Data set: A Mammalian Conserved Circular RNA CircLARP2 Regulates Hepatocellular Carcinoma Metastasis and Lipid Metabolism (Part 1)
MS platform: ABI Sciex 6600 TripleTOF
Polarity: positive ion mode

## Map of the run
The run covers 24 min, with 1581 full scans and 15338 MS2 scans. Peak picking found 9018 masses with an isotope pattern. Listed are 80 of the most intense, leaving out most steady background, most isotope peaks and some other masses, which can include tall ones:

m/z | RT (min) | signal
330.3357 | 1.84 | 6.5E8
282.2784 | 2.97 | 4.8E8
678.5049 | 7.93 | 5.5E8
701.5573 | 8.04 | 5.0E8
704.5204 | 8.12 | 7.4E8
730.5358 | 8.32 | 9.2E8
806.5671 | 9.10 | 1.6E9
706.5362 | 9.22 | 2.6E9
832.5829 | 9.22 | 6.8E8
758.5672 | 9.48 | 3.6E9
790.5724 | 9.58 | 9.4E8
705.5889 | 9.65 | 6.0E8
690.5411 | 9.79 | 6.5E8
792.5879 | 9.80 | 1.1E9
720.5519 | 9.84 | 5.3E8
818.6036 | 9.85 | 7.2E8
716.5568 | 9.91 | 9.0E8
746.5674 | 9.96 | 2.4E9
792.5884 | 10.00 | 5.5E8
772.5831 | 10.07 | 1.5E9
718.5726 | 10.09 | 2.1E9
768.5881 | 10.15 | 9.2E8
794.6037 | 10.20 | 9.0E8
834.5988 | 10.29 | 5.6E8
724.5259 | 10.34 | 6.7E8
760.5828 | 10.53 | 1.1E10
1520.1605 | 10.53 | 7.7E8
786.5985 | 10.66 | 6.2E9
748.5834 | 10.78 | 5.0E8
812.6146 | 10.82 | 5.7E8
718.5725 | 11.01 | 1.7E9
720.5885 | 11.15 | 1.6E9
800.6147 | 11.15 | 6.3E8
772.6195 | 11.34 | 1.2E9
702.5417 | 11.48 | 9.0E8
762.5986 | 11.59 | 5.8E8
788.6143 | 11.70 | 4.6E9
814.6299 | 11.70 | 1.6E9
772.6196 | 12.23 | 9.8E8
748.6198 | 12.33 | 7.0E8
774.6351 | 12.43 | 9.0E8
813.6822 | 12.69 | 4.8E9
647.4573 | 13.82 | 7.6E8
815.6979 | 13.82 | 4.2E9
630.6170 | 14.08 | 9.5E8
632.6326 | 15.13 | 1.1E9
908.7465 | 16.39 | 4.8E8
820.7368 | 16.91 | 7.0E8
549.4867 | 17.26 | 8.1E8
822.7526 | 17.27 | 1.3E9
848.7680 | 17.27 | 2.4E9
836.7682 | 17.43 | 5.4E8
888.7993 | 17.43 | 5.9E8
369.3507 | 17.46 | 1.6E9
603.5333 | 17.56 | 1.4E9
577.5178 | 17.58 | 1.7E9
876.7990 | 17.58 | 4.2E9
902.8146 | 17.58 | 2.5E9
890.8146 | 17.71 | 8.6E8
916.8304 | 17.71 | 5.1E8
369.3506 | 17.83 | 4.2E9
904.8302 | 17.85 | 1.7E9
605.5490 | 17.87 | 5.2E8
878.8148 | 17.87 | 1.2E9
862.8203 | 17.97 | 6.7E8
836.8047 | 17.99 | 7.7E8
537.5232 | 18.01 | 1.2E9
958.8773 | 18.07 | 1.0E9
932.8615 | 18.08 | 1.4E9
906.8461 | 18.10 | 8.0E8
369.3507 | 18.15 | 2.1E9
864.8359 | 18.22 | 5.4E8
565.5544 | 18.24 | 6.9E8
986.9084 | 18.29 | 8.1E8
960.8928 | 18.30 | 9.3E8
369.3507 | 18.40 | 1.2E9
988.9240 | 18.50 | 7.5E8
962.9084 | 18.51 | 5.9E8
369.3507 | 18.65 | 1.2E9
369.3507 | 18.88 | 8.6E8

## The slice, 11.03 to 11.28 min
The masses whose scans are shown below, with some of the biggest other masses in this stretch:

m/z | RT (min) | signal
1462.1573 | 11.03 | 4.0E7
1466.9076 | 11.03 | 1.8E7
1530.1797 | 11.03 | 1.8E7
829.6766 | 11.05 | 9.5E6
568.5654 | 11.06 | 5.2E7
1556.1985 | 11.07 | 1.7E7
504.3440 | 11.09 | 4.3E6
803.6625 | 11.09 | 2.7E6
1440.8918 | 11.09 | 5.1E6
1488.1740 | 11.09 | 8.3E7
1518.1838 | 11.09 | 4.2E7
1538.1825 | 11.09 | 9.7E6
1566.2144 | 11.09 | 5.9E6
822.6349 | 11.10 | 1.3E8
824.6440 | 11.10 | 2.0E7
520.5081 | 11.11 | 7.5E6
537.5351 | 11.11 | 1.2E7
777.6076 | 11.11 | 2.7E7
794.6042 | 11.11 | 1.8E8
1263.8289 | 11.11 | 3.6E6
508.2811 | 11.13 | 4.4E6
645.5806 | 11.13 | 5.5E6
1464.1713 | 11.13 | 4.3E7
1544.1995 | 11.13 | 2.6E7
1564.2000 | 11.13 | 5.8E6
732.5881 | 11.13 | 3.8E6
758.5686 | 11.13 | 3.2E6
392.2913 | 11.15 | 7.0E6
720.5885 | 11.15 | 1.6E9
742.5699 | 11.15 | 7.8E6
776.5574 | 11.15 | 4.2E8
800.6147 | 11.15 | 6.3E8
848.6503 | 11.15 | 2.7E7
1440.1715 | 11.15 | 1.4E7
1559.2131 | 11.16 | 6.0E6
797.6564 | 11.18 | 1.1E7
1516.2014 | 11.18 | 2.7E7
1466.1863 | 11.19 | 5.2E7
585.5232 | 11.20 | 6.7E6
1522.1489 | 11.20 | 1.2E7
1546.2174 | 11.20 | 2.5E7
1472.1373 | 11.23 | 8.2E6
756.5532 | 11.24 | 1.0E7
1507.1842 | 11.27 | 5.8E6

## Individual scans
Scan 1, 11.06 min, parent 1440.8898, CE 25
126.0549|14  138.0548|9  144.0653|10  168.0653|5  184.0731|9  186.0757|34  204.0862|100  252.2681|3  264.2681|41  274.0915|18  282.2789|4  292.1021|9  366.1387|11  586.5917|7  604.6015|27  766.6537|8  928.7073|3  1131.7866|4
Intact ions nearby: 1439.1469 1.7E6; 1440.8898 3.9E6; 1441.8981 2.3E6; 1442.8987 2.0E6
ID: [M+H]+ of C71H129N3O26; a weak lead is GM2 d18:1/22:0, CCCCCCCCCCCCCC=CC(O)C(COC1OC(CO)C(OC2OC(CO)C(OC3OC(CO)C(O)C(O)C3NC(C)=O)C(OC3(C(=O)O)CC(O)C(NC(C)=O)C(C(O)C(O)CO)O3)C2O)C(O)C1O)NC(=O)CCCCCCCCCCCCCCCCCCCCC or something close to it. Estimated probability 0.52. Class: Sphingolipids.
Peak assignments: 366.1387 C14H24NO10+ | 292.1021 C11H18NO8+ | 282.2789 C18H36NO+ | 274.0915 C11H16NO7+ | 264.2681 C18H34N+ | 204.0862 C8H14NO5+ | 186.0757 C8H12NO4+ | 168.0653 C8H10NO3+ | 144.0653 C6H10NO3+ | 138.0548 C7H8NO2+ | 126.0549 C6H8NO2+
Candidates for C71H129N3O26 [M+H]+, with the chance of each: GM2 d18:1/22:0, CCCCCCCCCCCCCC=CC(O)C(COC1OC(CO)C(OC2OC(CO)C(OC3OC(CO)C(O)C(O)C3NC(C)=O)C(OC3(C(=O)O)CC(O)C(NC(C)=O)C(C(O)C(O)CO)O3)C2O)C(O)C1O)NC(=O)CCCCCCCCCCCCCCCCCCCCC (0.28) | something else (0.72)

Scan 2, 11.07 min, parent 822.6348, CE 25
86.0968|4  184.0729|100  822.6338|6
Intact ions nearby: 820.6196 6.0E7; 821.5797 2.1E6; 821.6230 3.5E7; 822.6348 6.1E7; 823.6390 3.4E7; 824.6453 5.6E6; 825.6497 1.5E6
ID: Ion C48H89NO7P+, likely [M+H]+ of C48H88NO7P; structure open. Estimated probability 1.00. Class: Glycerophospholipids.
Peak assignments: 822.6338 precursor | 184.0729 C5H15NO4P+

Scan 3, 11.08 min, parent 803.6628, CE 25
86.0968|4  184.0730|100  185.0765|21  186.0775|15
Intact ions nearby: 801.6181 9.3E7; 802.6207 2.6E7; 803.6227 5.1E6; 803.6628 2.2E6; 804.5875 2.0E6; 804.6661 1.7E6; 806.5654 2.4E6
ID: Tentative composition C45H92N2O7P+. Estimated probability 0.72. The spectrum may be mixed.
Peak assignments: 184.0730 C5H15NO4P+

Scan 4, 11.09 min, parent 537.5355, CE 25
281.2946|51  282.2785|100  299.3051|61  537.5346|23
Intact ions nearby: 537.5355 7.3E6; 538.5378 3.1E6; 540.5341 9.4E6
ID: Likely N-[2-(hexadecanoylamino)ethyl]hexadecanamide, CCCCCCCCCCCCCCCC(=O)NCCNC(=O)CCCCCCCCCCCCCCC or a close isomer (C34H68N2O2, [M+H]+). Estimated probability 0.73. Class: Fatty Acyls.
Peak assignments: 537.5346 precursor | 299.3051 C18H39N2O+ | 282.2785 C18H36NO+ | 281.2946 C18H37N2+

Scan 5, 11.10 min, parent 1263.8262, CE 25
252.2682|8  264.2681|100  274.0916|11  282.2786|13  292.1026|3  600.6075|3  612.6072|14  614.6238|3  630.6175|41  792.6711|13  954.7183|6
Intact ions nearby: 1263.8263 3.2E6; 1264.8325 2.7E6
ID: [M+H]+ of C65H118N2O21; a weak lead is GM3 d18:1/24:1, CCCCCCCCC=CCCCCCCCCCCCCCC(=O)NC(COC1OC(CO)C(OC2OC(CO)C(O)C(OC3(C(=O)O)CC(O)C(NC(C)=O)C(C(O)C(O)CO)O3)C2O)C(O)C1O)C(O)C=CCCCCCCCCCCCCC or something close to it. Estimated probability 0.51. Class: Sphingolipids.
Peak assignments: 792.6711 C48H90NO7+ | 282.2786 C18H36NO+ | 274.0916 C11H16NO7+ | 264.2681 C18H34N+ | 252.2682 C17H34N+

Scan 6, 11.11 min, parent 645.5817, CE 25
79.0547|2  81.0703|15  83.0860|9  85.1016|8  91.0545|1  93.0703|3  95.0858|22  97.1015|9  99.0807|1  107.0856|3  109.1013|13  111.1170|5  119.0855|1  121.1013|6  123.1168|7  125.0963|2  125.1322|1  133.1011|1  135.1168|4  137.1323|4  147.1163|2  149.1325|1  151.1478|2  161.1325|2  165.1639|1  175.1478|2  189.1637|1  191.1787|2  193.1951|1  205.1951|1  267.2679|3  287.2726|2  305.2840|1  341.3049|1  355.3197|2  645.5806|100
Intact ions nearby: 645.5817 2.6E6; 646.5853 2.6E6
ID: Fragments with one fitting formula: 161.1325 C12H17+, 151.1478 C11H19+, 149.1325 C11H17+, 137.1323 C10H17+, 135.1168 C10H15+, 133.1011 C10H13+, 125.0963 C8H13O+, 123.1168 C9H15+, 121.1013 C9H13+, 111.1170 C8H15+, 109.1013 C8H13+, 107.0856 C8H11+, 99.0807 C6H11O+, 97.1015 C7H13+, 95.0858 C7H11+, 93.0703 C7H9+, 85.1016 C6H13+, 83.0860 C6H11+, 81.0703 C6H9+, 79.0547 C6H7+.

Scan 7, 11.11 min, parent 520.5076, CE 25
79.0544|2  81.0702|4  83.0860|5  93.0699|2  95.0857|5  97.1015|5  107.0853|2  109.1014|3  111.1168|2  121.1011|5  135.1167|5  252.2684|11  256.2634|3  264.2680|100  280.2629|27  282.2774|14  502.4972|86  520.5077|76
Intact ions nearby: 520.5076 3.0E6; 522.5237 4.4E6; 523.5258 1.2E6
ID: Composition C34H66NO2+; not identified further. Estimated probability 1.00. Class: Sphingolipids.
Peak assignments: 520.5077 precursor | 502.4972 C34H64NO+ loss of H2O | 280.2629 C18H34NO+ | 264.2680 C18H34N+ | 252.2684 C17H34N+ | 135.1167 C10H15+ | 121.1011 C9H13+ | 97.1015 C7H13+ | 95.0857 C7H11+ | 83.0860 C6H11+ | 81.0702 C6H9+

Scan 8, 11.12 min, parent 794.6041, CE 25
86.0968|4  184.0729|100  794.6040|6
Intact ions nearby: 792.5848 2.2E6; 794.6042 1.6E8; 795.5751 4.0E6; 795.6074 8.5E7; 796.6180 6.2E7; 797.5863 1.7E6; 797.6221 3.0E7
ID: Ion C46H85NO7P+, likely [M+H]+ of C46H84NO7P; structure open. Estimated probability 0.96.
Peak assignments: 794.6040 precursor | 184.0729 C5H15NO4P+

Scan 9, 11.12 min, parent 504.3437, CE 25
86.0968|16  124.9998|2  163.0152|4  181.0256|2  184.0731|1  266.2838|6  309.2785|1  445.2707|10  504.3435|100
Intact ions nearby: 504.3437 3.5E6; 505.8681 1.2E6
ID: Composition C26H51NO6P+; not identified further. Estimated probability 0.98. Class: Glycerophospholipids.
Peak assignments: 504.3435 precursor | 445.2707 C23H42O6P+ loss of C3H9N | 266.2838 C18H36N+ | 184.0731 C5H15NO4P+ | 181.0256 C5H10O5P+ | 163.0152 C5H8O4P+ | 124.9998 C2H6O4P+ | 86.0968 C5H12N+

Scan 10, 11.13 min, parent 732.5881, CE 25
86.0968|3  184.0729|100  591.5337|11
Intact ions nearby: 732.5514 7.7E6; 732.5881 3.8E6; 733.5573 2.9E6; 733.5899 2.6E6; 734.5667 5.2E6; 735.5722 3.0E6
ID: Ion C41H83NO7P+, likely [M+H]+ of C41H82NO7P; structure open. Estimated probability 0.99. Class: Glycerophospholipids.
Peak assignments: 591.5337 C38H71O4+ | 184.0729 C5H15NO4P+

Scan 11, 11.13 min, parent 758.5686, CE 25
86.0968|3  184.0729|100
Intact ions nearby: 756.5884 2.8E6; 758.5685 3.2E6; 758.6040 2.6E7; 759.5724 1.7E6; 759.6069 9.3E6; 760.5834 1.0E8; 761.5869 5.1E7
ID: [M+H]+ of PC 34:2, C42H80NO8P. Estimated probability 0.99.
Peak assignments: 184.0729 C5H15NO4P+

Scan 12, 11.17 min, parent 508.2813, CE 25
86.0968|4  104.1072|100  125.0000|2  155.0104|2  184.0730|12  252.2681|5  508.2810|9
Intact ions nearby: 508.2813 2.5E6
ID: Tentative formulas, best first: C27H43NO6P+, score 0.65. The first would be C27H42NO6P as [M+H]+. Under C27H43NO6P+: assigned ions: 252.2681 C17H34N+, 184.0730 C5H15NO4P+, 104.1072 C5H14NO+, 86.0968 C5H12N+.

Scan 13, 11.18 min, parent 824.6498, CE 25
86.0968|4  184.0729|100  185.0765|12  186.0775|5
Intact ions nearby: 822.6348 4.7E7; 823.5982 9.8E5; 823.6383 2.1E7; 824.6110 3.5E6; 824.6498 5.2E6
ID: ether phosphatidylcholine; PC O-40:4; C48H90NO7P; [M+H]+.
Peak assignments: 184.0729 C5H15NO4P+ | 86.0968 C5H12N+

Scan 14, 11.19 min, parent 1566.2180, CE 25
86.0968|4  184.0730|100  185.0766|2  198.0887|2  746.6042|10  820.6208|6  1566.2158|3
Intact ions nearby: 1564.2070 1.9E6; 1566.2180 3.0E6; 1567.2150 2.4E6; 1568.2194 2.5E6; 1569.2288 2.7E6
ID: Probably PC O-36:2, C44H86NO7P, as [2M+Na]+. This ion alone may not settle the call. Estimated probability 0.81.

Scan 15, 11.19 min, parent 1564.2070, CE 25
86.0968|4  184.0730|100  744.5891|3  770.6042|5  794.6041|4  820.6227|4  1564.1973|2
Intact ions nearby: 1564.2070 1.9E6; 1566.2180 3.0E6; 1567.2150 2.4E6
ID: Tentative composition C90H169N2O14P2+.
Peak assignments: 1564.1973 precursor | 184.0730 C5H15NO4P+

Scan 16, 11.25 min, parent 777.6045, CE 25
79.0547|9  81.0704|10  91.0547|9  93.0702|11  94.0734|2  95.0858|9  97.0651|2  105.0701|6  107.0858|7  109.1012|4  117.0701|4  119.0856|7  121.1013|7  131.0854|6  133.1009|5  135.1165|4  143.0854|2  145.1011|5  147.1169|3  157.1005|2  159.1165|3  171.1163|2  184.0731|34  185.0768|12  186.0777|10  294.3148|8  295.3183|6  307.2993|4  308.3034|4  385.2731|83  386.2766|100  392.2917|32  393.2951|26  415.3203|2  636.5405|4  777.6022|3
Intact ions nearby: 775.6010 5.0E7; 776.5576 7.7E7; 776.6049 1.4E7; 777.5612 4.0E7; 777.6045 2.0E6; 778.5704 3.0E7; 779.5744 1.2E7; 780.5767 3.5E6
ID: Fragments with one fitting formula: 131.0854 C10H11+, 121.1013 C9H13+, 119.0856 C9H11+, 107.0858 C8H11+, 105.0701 C8H9+, 95.0858 C7H11+, 93.0702 C7H9+, 91.0547 C7H7+, 81.0704 C6H9+, 79.0547 C6H7+. The spectrum may be mixed.

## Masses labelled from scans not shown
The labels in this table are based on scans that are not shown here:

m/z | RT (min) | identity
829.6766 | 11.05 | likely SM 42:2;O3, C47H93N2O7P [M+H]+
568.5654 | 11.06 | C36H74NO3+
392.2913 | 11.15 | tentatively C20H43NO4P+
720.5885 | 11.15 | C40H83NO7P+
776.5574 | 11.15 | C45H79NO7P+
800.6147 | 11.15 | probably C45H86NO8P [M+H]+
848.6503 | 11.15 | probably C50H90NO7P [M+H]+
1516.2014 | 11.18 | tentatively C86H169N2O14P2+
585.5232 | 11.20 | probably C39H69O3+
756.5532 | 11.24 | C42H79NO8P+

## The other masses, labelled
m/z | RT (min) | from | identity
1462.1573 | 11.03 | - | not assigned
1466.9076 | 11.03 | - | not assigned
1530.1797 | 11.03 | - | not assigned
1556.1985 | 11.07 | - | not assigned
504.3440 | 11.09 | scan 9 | C26H51NO6P+
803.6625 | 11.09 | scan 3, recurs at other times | tentatively C45H92N2O7P+ (the spectrum may be mixed) (perhaps background, or a peak's tail)
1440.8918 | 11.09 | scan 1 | tentatively GM2 d18:1/22:0 or an isomer, C71H129N3O26 [M+H]+
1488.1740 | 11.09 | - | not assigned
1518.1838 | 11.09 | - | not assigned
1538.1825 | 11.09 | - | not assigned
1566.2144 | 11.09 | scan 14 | likely PC O-36:2, C44H86NO7P [2M+Na]+
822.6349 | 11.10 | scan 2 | probably C48H88NO7P [M+H]+
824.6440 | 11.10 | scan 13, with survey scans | probably an isotope peak of 822.6349, and not the ion that its scan alone suggests
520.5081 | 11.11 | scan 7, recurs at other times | C34H66NO2+ (perhaps background, or a peak's tail)
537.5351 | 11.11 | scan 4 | likely N-[2-(hexadecanoylamino)ethyl]hexadecanamide or an isomer, C34H68N2O2 [M+H]+, usually a lab contaminant
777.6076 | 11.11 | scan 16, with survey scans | probably an isotope peak of 774.5989
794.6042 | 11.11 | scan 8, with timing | probably C46H84NO7P [M+H]+, though it may just be [M+Na]+ of the molecule that gives 1566.2144 (likely PC O-36:2)
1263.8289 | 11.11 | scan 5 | tentatively GM3 d18:1/24:1 or an isomer, C65H118N2O21 [M+H]+
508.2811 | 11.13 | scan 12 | not assigned
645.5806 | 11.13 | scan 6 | not assigned
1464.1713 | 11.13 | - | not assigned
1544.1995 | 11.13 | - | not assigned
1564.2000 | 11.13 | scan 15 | tentatively C90H169N2O14P2+
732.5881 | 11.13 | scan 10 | probably C41H82NO7P [M+H]+
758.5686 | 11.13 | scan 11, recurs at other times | PC 34:2, C42H80NO8P [M+H]+ (perhaps background, or a peak's tail)
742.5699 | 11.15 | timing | probably [M+Na]+ of the molecule that gives 720.5885 (C40H82NO7P)
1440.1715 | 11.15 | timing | probably [2M+H]+ of the molecule that gives 720.5885 (C40H82NO7P)
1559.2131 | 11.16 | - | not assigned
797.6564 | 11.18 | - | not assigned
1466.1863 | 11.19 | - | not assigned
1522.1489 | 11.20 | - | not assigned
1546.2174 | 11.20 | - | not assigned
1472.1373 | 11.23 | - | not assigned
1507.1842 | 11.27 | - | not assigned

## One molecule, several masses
- At 11.15 min, 3 masses probably come from one molecule, C40H82NO7P: 720.5885 [M+H]+, 742.5699 [M+Na]+ and 1440.1715 [2M+H]+.